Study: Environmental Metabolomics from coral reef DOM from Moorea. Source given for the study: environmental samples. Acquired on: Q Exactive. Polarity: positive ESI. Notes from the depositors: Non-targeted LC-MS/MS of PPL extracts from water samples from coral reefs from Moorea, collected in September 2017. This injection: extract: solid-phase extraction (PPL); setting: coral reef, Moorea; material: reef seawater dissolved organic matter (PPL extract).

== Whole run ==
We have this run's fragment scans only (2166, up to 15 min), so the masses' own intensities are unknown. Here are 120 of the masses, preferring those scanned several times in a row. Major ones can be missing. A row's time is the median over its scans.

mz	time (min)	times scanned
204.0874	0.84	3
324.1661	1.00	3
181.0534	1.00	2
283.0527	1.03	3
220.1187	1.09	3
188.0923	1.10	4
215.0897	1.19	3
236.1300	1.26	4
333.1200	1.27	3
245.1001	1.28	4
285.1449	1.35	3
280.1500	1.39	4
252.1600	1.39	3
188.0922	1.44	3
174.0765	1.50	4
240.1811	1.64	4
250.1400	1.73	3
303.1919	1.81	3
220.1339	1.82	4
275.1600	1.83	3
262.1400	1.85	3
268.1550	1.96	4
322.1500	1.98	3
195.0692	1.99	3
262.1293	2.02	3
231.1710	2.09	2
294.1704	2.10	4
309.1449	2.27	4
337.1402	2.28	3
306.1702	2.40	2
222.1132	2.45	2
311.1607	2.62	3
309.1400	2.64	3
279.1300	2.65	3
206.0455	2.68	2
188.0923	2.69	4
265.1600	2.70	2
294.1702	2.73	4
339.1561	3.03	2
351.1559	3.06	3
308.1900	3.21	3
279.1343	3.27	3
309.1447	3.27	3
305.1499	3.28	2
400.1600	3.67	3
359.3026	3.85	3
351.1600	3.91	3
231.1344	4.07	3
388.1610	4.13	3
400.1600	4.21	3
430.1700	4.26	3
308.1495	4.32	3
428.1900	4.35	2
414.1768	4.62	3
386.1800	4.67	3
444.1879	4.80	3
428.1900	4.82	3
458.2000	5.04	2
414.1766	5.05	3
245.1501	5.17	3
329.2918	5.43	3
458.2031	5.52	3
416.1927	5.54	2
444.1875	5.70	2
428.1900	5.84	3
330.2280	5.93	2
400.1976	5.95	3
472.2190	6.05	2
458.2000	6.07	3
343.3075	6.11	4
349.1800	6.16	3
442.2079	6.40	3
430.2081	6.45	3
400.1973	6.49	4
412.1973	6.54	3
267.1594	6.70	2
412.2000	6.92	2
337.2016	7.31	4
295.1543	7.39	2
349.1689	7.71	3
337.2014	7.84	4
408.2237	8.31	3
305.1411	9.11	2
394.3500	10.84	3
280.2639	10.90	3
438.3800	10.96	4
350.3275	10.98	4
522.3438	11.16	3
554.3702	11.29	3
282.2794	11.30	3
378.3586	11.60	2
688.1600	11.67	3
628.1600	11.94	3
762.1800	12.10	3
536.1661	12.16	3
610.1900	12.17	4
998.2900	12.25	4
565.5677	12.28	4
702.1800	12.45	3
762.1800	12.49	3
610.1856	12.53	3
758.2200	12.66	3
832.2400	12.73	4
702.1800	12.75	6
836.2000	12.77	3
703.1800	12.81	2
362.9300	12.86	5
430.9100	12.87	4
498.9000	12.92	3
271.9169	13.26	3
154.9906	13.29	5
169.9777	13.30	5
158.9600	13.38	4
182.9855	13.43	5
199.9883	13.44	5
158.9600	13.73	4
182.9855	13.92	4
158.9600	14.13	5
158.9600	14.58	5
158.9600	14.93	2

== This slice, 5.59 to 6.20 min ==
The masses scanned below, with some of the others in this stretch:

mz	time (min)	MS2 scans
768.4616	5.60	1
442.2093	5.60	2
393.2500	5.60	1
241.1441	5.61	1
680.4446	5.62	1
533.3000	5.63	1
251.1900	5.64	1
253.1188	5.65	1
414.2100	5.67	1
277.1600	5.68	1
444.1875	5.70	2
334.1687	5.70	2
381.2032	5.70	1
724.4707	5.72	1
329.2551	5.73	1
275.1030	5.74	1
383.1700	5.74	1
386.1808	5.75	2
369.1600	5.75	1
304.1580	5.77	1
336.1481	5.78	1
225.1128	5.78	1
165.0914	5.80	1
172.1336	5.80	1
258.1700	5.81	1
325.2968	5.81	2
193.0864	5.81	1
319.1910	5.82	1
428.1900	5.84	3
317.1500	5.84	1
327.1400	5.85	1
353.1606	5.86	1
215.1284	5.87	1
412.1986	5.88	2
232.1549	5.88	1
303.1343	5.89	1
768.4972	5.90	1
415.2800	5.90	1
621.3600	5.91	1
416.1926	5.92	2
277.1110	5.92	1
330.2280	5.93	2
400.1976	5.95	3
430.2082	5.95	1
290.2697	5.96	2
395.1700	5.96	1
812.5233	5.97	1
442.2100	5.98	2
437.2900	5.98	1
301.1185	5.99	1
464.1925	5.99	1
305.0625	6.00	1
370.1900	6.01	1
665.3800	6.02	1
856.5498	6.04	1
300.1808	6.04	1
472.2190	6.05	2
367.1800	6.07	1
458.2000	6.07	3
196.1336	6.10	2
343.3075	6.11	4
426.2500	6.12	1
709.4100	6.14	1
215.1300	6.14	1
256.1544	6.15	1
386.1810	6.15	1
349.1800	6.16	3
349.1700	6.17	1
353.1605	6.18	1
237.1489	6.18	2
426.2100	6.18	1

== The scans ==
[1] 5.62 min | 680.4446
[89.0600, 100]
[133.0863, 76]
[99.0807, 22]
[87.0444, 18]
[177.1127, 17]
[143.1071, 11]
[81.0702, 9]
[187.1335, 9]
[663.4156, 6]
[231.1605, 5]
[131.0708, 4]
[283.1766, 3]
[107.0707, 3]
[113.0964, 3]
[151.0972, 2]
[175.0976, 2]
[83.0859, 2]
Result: Tentatively OCCOCCOCCOCCOCCOCCOCCCCOCCOCCOCCOCCOCCOCCOCCO or a related isomer (C30H62O15, [M+NH4]+). Estimated probability 0.52. Likely class: Organooxygen compounds.
Assigned peaks: 663.4156: C30H63O15+ (loss of NH3) | 231.1605: C12H23O4+ | 187.1335: C10H19O3+ | 177.1127: C8H17O4+ | 143.1071: C8H15O2+ | 133.0863: C6H13O3+ | 131.0708: C6H11O3+ | 99.0807: C6H11O+ | 89.0600: C4H9O2+ | 87.0444: C4H7O2+ | 81.0702: C6H9+

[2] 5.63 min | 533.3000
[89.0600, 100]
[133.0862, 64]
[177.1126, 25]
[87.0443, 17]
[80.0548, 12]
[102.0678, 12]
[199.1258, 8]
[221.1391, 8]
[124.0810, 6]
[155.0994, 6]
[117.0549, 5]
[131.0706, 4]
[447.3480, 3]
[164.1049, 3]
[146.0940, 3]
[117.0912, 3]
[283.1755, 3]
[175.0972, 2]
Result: Ion formula probably C22H46NO13+. The selected precursor is its M+1 isotope peak. Estimated probability 0.73.

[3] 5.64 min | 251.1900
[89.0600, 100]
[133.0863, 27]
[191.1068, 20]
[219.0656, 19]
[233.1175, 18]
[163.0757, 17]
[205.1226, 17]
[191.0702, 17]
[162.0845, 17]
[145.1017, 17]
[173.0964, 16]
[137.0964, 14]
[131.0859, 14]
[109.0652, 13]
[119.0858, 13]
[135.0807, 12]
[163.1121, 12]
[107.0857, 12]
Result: Not annotated.

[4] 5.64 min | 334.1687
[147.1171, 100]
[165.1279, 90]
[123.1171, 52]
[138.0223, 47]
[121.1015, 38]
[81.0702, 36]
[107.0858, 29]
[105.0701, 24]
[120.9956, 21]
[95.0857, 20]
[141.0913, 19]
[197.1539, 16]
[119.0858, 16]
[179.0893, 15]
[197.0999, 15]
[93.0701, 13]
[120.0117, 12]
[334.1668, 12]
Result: Ion C15H28NO5S+, likely [M+H]+ of C15H27NO5S; structure open. Estimated probability 0.73.
Assigned peaks: 334.1668: precursor | 197.1539: C12H21O2+ | 197.0999: C11H17OS+ | 179.0893: C11H15S+ | 165.1279: C11H17O+ | 147.1171: C11H15+ | 141.0913: C8H13O2+ | 138.0223: C3H8NO3S+ | 123.1171: C9H15+ | 121.1015: C9H13+ | 120.9956: C3H5O3S+ | 120.0117: C3H6NO2S+ | 119.0858: C9H11+ | 107.0858: C8H11+ | 105.0701: C8H9+ | 95.0857: C7H11+ | 93.0701: C7H9+ | 81.0702: C6H9+

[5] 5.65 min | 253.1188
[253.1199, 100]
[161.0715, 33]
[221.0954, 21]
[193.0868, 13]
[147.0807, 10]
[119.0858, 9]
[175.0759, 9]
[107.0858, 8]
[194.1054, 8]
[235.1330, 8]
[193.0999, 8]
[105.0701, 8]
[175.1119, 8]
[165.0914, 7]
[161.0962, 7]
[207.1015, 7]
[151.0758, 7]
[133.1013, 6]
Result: Ion C12H17N2O4+, likely [M+H]+ of C12H16N2O4; structure open. Estimated probability 0.96.
Assigned peaks: 253.1199: precursor | 194.1054: C10H14N2O2+• | 193.0868: C11H13O3+ (loss of CH4N2O) | 175.0759: C11H11O2+ (loss of CH6N2O2) | 165.0914: C10H13O2+ (loss of C2H4N2O2) | 161.0962: C11H13O+ (loss of CH4N2O3) | 161.0715: C9H9N2O+ (loss of C3H8O3) | 151.0758: C9H11O2+ | 147.0807: C10H11O+ | 133.1013: C10H13+ | 119.0858: C9H11+ | 107.0858: C8H11+ | 105.0701: C8H9+

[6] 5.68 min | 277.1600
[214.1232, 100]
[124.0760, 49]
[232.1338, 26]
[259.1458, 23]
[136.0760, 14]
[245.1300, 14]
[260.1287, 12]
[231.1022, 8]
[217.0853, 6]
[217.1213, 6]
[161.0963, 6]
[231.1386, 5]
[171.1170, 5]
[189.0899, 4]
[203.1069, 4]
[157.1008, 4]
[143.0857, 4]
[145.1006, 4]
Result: Unknown.

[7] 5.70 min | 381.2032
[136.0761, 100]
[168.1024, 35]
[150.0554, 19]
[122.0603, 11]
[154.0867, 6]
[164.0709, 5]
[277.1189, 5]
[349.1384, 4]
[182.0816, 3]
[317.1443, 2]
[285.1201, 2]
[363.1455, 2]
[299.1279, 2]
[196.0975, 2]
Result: Candidate ion formulas, none certain: C19H29N2O6+ 0.36. By mass alone: 168.1024 C9H14NO2+, 154.0867 C8H12NO2+, 136.0761 C8H10NO+, 122.0603 C7H8NO+. Possible markers: 136.0761 (tyrosine immonium).

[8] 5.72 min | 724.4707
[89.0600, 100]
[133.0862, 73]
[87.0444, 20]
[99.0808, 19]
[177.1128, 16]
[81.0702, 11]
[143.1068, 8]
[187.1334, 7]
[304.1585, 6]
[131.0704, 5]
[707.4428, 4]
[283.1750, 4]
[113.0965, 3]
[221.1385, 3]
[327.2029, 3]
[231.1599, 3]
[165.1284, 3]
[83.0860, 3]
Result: Ion formula probably C32H70NO16+. Estimated probability 0.59.
Chance of each structure for C32H66O16 [M+NH4]+: OCCOCCOCCOCCOCCOCCOCCOCCCCOCCOCCOCCOCCOCCOCCOCCO (in silico), p=11% | CCOCCOCCOCCOCCOCCOCCOCCOCCOCCOCCOCCOCCOCCOCCOCCO, p=4% | something else, p=85%
Assigned peaks: 187.1334: C10H19O3+ | 177.1128: C8H17O4+ | 143.1068: C8H15O2+ | 133.0862: C6H13O3+ | 131.0704: C6H11O3+ | 99.0808: C6H11O+ | 89.0600: C4H9O2+ | 87.0444: C4H7O2+ | 81.0702: C6H9+

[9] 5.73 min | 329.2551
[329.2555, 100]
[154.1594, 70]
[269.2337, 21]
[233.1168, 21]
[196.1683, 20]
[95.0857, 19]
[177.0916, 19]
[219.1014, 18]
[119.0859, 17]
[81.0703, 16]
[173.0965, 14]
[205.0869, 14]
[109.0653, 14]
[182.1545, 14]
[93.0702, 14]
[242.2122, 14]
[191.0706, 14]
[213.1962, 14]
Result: Ion C16H33N4O3+, likely [M+H]+ of C16H32N4O3; structure open. Estimated probability 0.81.
Assigned peaks: 329.2555: precursor | 269.2337: C14H29N4O+ (loss of C2H4O2) | 242.2122: C14H28NO2+ (loss of C2H5N3O) | 213.1962: C12H25N2O+ | 182.1545: C11H20NO+ | 177.0916: C11H13O2+ | 173.0965: C12H13O+ | 154.1594: C10H20N+ | 119.0859: C9H11+ | 109.0653: C7H9O+ | 95.0857: C7H11+ | 93.0702: C7H9+ | 81.0703: C6H9+

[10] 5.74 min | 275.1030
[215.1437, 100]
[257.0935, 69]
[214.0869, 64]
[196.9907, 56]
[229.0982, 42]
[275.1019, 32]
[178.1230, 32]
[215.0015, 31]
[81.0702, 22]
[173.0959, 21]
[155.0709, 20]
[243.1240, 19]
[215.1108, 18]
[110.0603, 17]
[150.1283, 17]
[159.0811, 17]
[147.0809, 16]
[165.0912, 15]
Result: Ion formula probably C14H15N2O4+. This spectrum alone may not be enough to confirm it. Estimated probability 0.54.
Assigned peaks: 275.1019: precursor | 257.0935: C14H13N2O3+ (loss of H2O) | 229.0982: C13H13N2O2+ (loss of CH2O2) | 214.0869: C13H12NO2+ (loss of CH3NO2) | 173.0959: C12H13O+ | 165.0912: C10H13O2+ | 159.0811: C11H11O+ | 155.0709: C8H11O3+ | 147.0809: C10H11O+ | 110.0603: C6H8NO+ | 81.0702: C6H9+

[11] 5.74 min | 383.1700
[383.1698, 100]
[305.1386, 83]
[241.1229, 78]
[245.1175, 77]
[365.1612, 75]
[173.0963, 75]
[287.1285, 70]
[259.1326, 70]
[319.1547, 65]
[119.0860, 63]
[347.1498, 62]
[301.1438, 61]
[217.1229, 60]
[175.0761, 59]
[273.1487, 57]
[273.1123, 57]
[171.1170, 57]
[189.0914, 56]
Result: Ion C19H27O8+, likely [M+H]+ of C19H26O8; structure open. Estimated probability 0.94.
Assigned peaks: 383.1698: precursor | 365.1612: C19H25O7+ (loss of H2O) | 347.1498: C19H23O6+ (loss of 2 H2O) | 319.1547: C18H23O5+ (loss of CH2O2 + H2O) | 305.1386: C17H21O5+ (loss of C2H6O3) | 301.1438: C18H21O4+ | 287.1285: C17H19O4+ | 273.1487: C17H21O3+ | 273.1123: C16H17O4+ | 259.1326: C16H19O3+ | 245.1175: C15H17O3+ | 241.1229: C16H17O2+ | 217.1229: C14H17O2+ | 189.0914: C12H13O2+ | 175.0761: C11H11O2+ | 173.0963: C12H13O+ | 171.1170: C13H15+ | 119.0860: C9H11+

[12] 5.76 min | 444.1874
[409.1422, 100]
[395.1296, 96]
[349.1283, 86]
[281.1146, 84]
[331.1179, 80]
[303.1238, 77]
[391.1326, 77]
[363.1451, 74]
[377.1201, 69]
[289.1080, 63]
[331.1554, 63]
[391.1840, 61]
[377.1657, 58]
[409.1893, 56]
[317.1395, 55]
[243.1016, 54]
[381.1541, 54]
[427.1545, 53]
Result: The ion is C20H30NO10+. A better scan would help confirm this. Estimated probability 0.97.
Assigned peaks: 391.1840: C17H29NO9+• | 381.1541: C19H25O8+ (loss of CH5NO2) | 363.1451: C19H23O7+ | 349.1283: C18H21O7+ | 331.1554: C19H23O5+ | 331.1179: C18H19O6+ | 317.1395: C18H21O5+ | 303.1238: C17H19O5+ | 243.1016: C15H15O3+

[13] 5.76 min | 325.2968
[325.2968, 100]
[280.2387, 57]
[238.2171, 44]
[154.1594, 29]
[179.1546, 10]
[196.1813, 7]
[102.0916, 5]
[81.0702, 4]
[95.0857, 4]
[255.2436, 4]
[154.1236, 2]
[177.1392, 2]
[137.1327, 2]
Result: Ion C18H37N4O+, likely [M+H]+ of C18H36N4O; structure open. Estimated probability 0.84.
Assigned peaks: 325.2968: precursor | 280.2387: C16H30N3O+ (loss of C2H7N) | 255.2436: C15H31N2O+ (loss of C3H6N2) | 238.2171: C15H28NO+ (loss of C3H9N3) | 196.1813: C11H22N3+ | 179.1546: C11H19N2+ | 154.1594: C10H20N+ | 102.0916: C5H12NO+ | 95.0857: C7H11+ | 81.0702: C6H9+

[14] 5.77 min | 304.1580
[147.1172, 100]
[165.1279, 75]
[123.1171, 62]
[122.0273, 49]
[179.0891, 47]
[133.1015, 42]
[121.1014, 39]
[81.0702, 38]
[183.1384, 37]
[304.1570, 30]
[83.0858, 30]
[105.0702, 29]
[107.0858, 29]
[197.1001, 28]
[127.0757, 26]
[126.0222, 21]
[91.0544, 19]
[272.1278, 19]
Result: Ion C14H26NO4S+, likely [M+H]+ of C14H25NO4S; structure open. Estimated probability 0.92.
Chance of each structure for C14H25NO4S [M+H]+: CCCCCC=CCC(CC(=O)O)SCC(N)C(=O)O (in silico), p=19% | something else, p=81%
Assigned peaks: 304.1570: precursor | 197.1001: C11H17OS+ | 183.1384: C11H19O2+ | 179.0891: C11H15S+ | 165.1279: C11H17O+ | 147.1172: C11H15+ | 133.1015: C10H13+ | 127.0757: C7H11O2+ | 126.0222: C2H8NO3S+ | 123.1171: C9H15+ | 122.0273: C3H8NO2S+ | 121.1014: C9H13+ | 107.0858: C8H11+ | 105.0702: C8H9+ | 91.0544: C7H7+ | 83.0858: C6H11+ | 81.0702: C6H9+

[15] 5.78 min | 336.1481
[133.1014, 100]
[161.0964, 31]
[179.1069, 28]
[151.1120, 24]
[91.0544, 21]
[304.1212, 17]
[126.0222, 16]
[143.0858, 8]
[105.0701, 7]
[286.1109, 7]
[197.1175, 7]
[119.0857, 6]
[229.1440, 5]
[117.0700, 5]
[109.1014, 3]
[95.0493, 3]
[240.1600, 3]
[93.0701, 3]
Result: Ion C14H26NO6S+, likely [M+H]+ of C14H25NO6S; structure open. Estimated probability 0.84.
Assigned peaks: 304.1212: C13H22NO5S+ (loss of CH4O) | 286.1109: C13H20NO4S+ | 229.1440: C12H21O4+ | 197.1175: C11H17O3+ | 179.1069: C11H15O2+ | 161.0964: C11H13O+ | 151.1120: C10H15O+ | 143.0858: C11H11+ | 133.1014: C10H13+ | 126.0222: C2H8NO3S+ | 119.0857: C9H11+ | 117.0700: C9H9+ | 105.0701: C8H9+ | 91.0544: C7H7+

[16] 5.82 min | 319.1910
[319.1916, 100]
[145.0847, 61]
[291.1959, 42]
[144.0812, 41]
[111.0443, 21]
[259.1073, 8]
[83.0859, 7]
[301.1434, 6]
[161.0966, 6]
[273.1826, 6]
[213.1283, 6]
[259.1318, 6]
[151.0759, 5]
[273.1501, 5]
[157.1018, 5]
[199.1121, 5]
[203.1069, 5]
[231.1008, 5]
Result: Ion formula probably C19H27O4+.

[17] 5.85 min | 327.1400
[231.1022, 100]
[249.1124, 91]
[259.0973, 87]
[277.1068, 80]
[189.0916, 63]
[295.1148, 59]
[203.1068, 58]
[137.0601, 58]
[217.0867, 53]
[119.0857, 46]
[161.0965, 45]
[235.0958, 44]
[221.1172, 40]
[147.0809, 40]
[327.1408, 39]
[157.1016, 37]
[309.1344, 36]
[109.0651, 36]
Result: Neutral losses: CH4O to 295.1148. By mass alone: 157.1016 C12H13+, 137.0601 C8H9O2+, 119.0857 C9H11+, 109.0651 C7H9O+.

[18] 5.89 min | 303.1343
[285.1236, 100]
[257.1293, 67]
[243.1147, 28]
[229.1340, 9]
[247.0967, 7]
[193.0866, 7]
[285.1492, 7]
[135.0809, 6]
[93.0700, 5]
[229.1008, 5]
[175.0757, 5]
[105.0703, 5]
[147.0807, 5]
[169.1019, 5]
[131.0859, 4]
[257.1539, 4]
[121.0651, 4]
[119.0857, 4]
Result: Ion C16H19N2O4+, likely [M+H]+ of C16H18N2O4; structure open. Estimated probability 0.90.
Chance of each structure for C16H18N2O4 [M+H]+: C=CC1=C(C)C(=CC2=C(C)C(CCC(=O)O)C(=O)N2)NC1=O, p=10% | C=CC1=C(C)C(=O)NC1=CC1=C(C)C(CCC(=O)O)C(=O)N1, p=5% | something else, p=85%
Assigned peaks: 285.1236: C16H17N2O3+ (loss of H2O) | 257.1293: C15H17N2O2+ (loss of CH2O2) | 247.0967: C14H15O4+ (loss of C2H4N2) | 229.1340: C14H17N2O+ (loss of C2H2O3) | 193.0866: C11H13O3+ | 175.0757: C11H11O2+ | 169.1019: C13H13+ | 147.0807: C10H11O+ | 135.0809: C9H11O+ | 131.0859: C10H11+ | 121.0651: C8H9O+ | 119.0857: C9H11+ | 105.0703: C8H9+ | 93.0700: C7H9+

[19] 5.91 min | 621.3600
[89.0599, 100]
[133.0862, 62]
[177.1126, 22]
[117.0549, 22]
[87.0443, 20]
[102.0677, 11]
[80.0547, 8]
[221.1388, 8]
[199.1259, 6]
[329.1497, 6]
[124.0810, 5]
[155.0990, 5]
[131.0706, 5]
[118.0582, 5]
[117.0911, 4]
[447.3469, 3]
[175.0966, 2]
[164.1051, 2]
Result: Candidate ion formulas, none certain: C29H53N2O12+ 0.32. By mass alone: 133.0862 C6H13O3+, 117.0549 C5H9O3+, 89.0599 C4H9O2+, 87.0443 C4H7O2+. Possible markers: 133.0862 (polyethylene glycol unit), 89.0599 (polyethylene glycol unit).

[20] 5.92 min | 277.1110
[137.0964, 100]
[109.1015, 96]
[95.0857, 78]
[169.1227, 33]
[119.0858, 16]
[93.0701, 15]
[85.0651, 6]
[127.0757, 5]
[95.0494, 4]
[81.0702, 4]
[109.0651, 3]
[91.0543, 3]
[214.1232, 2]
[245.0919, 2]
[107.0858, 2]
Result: Ion formula probably C12H21O5S+. Estimated probability 0.58.
Assigned peaks: 169.1227: C10H17O2+ | 137.0964: C9H13O+ | 127.0757: C7H11O2+ | 119.0858: C9H11+ | 109.1015: C8H13+ | 95.0857: C7H11+ | 95.0494: C6H7O+ | 93.0701: C7H9+ | 85.0651: C5H9O+ | 81.0702: C6H9+

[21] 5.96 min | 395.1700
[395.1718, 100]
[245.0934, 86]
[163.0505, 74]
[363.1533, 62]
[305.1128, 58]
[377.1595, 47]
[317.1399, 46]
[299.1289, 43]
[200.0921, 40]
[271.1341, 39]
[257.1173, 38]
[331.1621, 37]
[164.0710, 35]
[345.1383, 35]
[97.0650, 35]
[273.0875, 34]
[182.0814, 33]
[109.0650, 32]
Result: Ion C20H27O8+, likely [M+H]+ of C20H26O8; structure open. A better scan would help confirm this. Estimated probability 0.85.
Assigned peaks: 395.1718: precursor | 377.1595: C20H25O7+ (loss of H2O) | 317.1399: C18H21O5+ (loss of C2H6O3) | 299.1289: C18H19O4+ | 271.1341: C17H19O3+ | 257.1173: C16H17O3+ | 109.0650: C7H9O+ | 97.0650: C6H9O+

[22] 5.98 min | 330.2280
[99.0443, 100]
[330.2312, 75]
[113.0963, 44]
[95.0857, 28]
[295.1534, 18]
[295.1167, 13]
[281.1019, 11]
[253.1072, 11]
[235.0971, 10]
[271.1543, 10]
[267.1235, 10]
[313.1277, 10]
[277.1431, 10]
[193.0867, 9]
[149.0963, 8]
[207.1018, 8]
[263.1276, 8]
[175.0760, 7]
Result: Candidate ion formulas, none certain: C17H32NO5+ 0.23. Neutral losses: C3H9N to 271.1543. By mass alone: 113.0963 C7H13O+, 99.0443 C5H7O2+, 95.0857 C7H11+.

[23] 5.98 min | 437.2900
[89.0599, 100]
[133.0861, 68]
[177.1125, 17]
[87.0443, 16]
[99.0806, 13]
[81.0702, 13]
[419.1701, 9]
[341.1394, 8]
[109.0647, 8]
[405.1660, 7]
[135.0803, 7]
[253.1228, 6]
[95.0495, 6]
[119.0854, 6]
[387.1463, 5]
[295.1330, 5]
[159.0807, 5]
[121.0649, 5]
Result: Ion formula probably C25H41O6+. A better scan would help confirm this. Estimated probability 0.85.
Assigned peaks: 159.0807: C11H11O+ | 135.0803: C9H11O+ | 121.0649: C8H9O+ | 119.0854: C9H11+ | 109.0647: C7H9O+ | 99.0806: C6H11O+ | 95.0495: C6H7O+ | 87.0443: C4H7O2+ | 81.0702: C6H9+

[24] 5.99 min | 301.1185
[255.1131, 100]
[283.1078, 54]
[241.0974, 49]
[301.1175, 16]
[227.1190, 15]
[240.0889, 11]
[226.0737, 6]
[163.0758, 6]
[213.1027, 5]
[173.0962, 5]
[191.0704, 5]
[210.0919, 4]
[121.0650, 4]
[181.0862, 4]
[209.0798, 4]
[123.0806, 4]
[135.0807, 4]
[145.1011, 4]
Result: Ion C16H17N2O4+, likely [M+H]+ of C16H16N2O4; structure open. Estimated probability 0.82.
Chance of each structure for C16H16N2O4 [M+H]+: C=CC1=C(C)C(=CC2=C(C)C(=CCC(=O)O)C(=O)N2)NC1=O (in silico), p=5% | C=CC1=C(C)C(=O)NC1=CC1=C(C)C(=CCC(=O)O)C(=O)N1 (in silico), p=5% | something else, p=90%
Assigned peaks: 301.1175: precursor | 283.1078: C16H15N2O3+ (loss of H2O) | 255.1131: C15H15N2O2+ (loss of CH2O2) | 241.0974: C14H13N2O2+ (loss of C2H4O2) | 240.0889: C14H12N2O2+• | 227.1190: C14H15N2O+ (loss of C2H2O3) | 213.1027: C13H13N2O+ (loss of C3H4O3) | 210.0919: C14H12NO+ (loss of C2H5NO3) | 191.0704: C11H11O3+ | 181.0862: C10H13O3+ | 173.0962: C12H13O+ | 163.0758: C10H11O2+ | 135.0807: C9H11O+ | 123.0806: C8H11O+ | 121.0650: C8H9O+

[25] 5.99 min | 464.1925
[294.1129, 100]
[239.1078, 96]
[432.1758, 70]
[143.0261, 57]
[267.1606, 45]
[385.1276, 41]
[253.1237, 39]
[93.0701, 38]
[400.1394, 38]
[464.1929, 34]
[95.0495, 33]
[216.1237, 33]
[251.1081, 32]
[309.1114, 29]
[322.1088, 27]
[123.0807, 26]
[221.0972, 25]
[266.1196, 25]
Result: By mass alone: 123.0807 C8H11O+, 95.0495 C6H7O+, 93.0701 C7H9+.

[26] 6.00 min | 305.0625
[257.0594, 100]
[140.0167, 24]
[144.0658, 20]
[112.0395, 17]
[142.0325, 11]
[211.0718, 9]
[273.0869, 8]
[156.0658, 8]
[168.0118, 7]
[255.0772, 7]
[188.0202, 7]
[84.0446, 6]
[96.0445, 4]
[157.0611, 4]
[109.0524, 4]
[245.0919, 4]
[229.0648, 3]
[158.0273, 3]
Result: Ion formula probably C11H17N2O4S2+. A better scan would help confirm this. Estimated probability 0.86.
Assigned peaks: 257.0594: C10H13N2O4S+ (loss of CH4S) | 211.0718: C9H11N2O4+ (loss of C2H6S2) | 188.0202: C7H10NOS2+ | 168.0118: C7H6NO2S+ | 156.0658: C7H10NO3+ | 144.0658: C6H10NO3+ | 142.0325: C6H8NOS+ | 140.0167: C6H6NOS+ | 112.0395: C5H6NO2+ | 96.0445: C5H6NO+ | 84.0446: C4H6NO+

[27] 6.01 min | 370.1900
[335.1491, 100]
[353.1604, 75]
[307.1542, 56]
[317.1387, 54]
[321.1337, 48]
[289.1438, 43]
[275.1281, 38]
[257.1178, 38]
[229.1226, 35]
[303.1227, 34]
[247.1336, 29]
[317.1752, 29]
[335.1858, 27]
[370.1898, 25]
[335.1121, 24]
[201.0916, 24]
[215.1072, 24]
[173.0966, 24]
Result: Reads as calcium adduct ion (CaC17H32NO5+). Estimated probability 0.62.

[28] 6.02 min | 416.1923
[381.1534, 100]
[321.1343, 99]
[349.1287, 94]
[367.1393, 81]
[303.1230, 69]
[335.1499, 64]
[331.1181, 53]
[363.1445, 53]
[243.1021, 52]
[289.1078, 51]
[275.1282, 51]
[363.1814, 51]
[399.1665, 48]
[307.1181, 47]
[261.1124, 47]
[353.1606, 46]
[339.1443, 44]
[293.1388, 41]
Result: Ion C19H30NO9+, likely [M+NH4]+ of C19H26O9; structure open. Estimated probability 0.97.
Assigned peaks: 399.1665: C19H27O9+ (loss of NH3) | 367.1393: C18H23O8+ | 363.1445: C19H23O7+ (loss of 2 H2O + NH3) | 353.1606: C18H25O7+ (loss of CH5NO2) | 349.1287: C18H21O7+ | 339.1443: C17H23O7+ (loss of C2H7NO2) | 335.1499: C18H23O6+ | 331.1181: C18H19O6+ | 321.1343: C17H21O6+ | 307.1181: C16H19O6+ | 303.1230: C17H19O5+ | 293.1388: C16H21O5+ | 289.1078: C16H17O5+ | 275.1282: C16H19O4+

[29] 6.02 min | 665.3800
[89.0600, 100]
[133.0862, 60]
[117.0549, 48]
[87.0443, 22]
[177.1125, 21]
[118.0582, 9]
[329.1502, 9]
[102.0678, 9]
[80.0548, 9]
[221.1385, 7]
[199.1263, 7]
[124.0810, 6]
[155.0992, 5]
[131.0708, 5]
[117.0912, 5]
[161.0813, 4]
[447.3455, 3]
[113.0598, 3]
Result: Tentatively COC(=O)COCCOCCOCCOCCOCCOCCOCCOCCOCCOCCOCCOCC(=O)OC or a related isomer (C28H54O16, [M+NH4]+). Estimated probability 0.51. Likely class: Carboxylic acids and derivatives. The selected precursor is its M+1 isotope peak.

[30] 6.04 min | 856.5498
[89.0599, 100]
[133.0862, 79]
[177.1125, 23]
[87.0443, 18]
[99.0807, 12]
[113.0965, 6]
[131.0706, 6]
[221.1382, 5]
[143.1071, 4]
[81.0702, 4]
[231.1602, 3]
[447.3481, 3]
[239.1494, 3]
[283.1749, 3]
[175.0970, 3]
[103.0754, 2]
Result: Ion formula probably C38H82NO19+. Estimated probability 0.66. Likely class: Organooxygen compounds.
Chance of each structure for C38H78O19 [M+NH4]+: CCC(CO)(COCCOCCOCCOCCOCCOCCOCCOCCO)COCCOCCOCCOCCOCCOCCOCCOCCO (in silico), p=8% | OCCOCCOCCOCCOCCOCCOCCOCCOCCCCOCCOCCOCCOCCOCCOCCOCCOCCOCCO, p=4% | something else, p=88%
Assigned peaks: 221.1382: C10H21O5+ | 177.1125: C8H17O4+ | 143.1071: C8H15O2+ | 133.0862: C6H13O3+ | 131.0706: C6H11O3+ | 113.0965: C7H13O+ | 99.0807: C6H11O+ | 89.0599: C4H9O2+ | 87.0443: C4H7O2+ | 81.0702: C6H9+

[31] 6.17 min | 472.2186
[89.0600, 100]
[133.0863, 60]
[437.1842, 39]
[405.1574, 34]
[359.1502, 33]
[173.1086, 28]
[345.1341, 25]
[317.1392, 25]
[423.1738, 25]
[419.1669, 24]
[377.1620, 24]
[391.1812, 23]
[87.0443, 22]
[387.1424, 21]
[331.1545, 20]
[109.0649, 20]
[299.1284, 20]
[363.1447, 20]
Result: Ion C22H34NO10+, likely [M+NH4]+ of C22H30O10; structure open. Estimated probability 0.86.
Assigned peaks: 363.1447: C19H23O7+ | 359.1502: C20H23O6+ | 345.1341: C19H21O6+ | 331.1545: C19H23O5+ | 133.0863: C6H13O3+ | 109.0649: C7H9O+ | 89.0600: C4H9O2+ | 87.0443: C4H7O2+

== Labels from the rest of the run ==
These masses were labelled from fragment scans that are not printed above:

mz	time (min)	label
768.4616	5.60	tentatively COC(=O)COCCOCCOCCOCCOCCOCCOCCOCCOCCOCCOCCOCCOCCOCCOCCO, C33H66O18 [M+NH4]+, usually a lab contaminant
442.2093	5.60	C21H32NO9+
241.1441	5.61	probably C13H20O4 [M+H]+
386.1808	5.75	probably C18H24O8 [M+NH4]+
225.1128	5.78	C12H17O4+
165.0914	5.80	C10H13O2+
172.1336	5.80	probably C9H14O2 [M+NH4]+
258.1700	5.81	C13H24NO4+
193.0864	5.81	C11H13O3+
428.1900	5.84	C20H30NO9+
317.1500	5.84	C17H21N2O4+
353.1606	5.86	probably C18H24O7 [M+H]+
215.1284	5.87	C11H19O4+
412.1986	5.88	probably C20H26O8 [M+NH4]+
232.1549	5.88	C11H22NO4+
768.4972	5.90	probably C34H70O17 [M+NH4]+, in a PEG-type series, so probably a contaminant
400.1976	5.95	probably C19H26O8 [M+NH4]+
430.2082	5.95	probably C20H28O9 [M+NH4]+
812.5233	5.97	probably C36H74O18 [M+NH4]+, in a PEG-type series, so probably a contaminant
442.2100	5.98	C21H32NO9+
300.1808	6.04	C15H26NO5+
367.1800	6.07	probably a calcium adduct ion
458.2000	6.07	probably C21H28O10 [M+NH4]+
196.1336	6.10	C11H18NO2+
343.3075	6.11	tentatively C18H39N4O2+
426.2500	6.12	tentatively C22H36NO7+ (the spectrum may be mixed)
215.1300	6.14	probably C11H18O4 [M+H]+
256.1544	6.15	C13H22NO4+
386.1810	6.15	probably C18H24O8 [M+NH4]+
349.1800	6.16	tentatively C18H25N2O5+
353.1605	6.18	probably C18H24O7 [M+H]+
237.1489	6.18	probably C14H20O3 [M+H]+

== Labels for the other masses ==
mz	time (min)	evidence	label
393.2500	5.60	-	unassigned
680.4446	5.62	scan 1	tentatively OCCOCCOCCOCCOCCOCCOCCCCOCCOCCOCCOCCOCCOCCOCCO or an isomer, C30H62O15 [M+NH4]+, usually a lab contaminant
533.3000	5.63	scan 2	perhaps an isotope peak of C22H46NO13+
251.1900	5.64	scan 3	unassigned
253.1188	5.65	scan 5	probably C12H16N2O4 [M+H]+
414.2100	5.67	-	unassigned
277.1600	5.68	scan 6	unassigned
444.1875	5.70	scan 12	probably C20H30NO10+
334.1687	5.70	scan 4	probably C15H27NO5S [M+H]+
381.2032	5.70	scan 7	unassigned
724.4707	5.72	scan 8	tentatively C32H70NO16+, in a PEG-type series, so probably a contaminant
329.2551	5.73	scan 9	probably C16H32N4O3 [M+H]+
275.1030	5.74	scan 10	tentatively C14H15N2O4+
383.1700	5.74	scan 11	probably C19H26O8 [M+H]+
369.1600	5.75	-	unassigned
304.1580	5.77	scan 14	probably C14H25NO4S [M+H]+
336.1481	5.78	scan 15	probably C14H25NO6S [M+H]+
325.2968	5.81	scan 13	probably C18H36N4O [M+H]+
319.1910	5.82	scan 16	tentatively C19H27O4+
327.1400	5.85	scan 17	unassigned
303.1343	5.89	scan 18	probably C16H18N2O4 [M+H]+
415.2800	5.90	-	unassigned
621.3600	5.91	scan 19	unassigned
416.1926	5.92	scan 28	probably C19H26O9 [M+NH4]+
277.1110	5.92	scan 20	tentatively C12H21O5S+
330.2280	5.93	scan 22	unassigned
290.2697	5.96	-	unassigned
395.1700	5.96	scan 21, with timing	probably [M+H-H2O]+ of the molecule that gives 430.2082 (C20H28O9)
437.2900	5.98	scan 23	tentatively C25H41O6+
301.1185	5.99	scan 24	probably C16H16N2O4 [M+H]+
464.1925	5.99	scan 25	unassigned
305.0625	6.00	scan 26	tentatively C11H17N2O4S2+
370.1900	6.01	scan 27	probably a calcium adduct ion
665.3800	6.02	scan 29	perhaps an isotope peak of C28H58NO16+
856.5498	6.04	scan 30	tentatively C38H82NO19+, in a PEG-type series, so probably a contaminant
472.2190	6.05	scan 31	probably C22H30O10 [M+NH4]+
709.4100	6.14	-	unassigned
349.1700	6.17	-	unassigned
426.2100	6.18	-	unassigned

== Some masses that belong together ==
- At 5.95 min, 2 masses probably come from one molecule, C20H28O9: 430.2082 [M+NH4]+ and 395.1700 [M+H-H2O]+.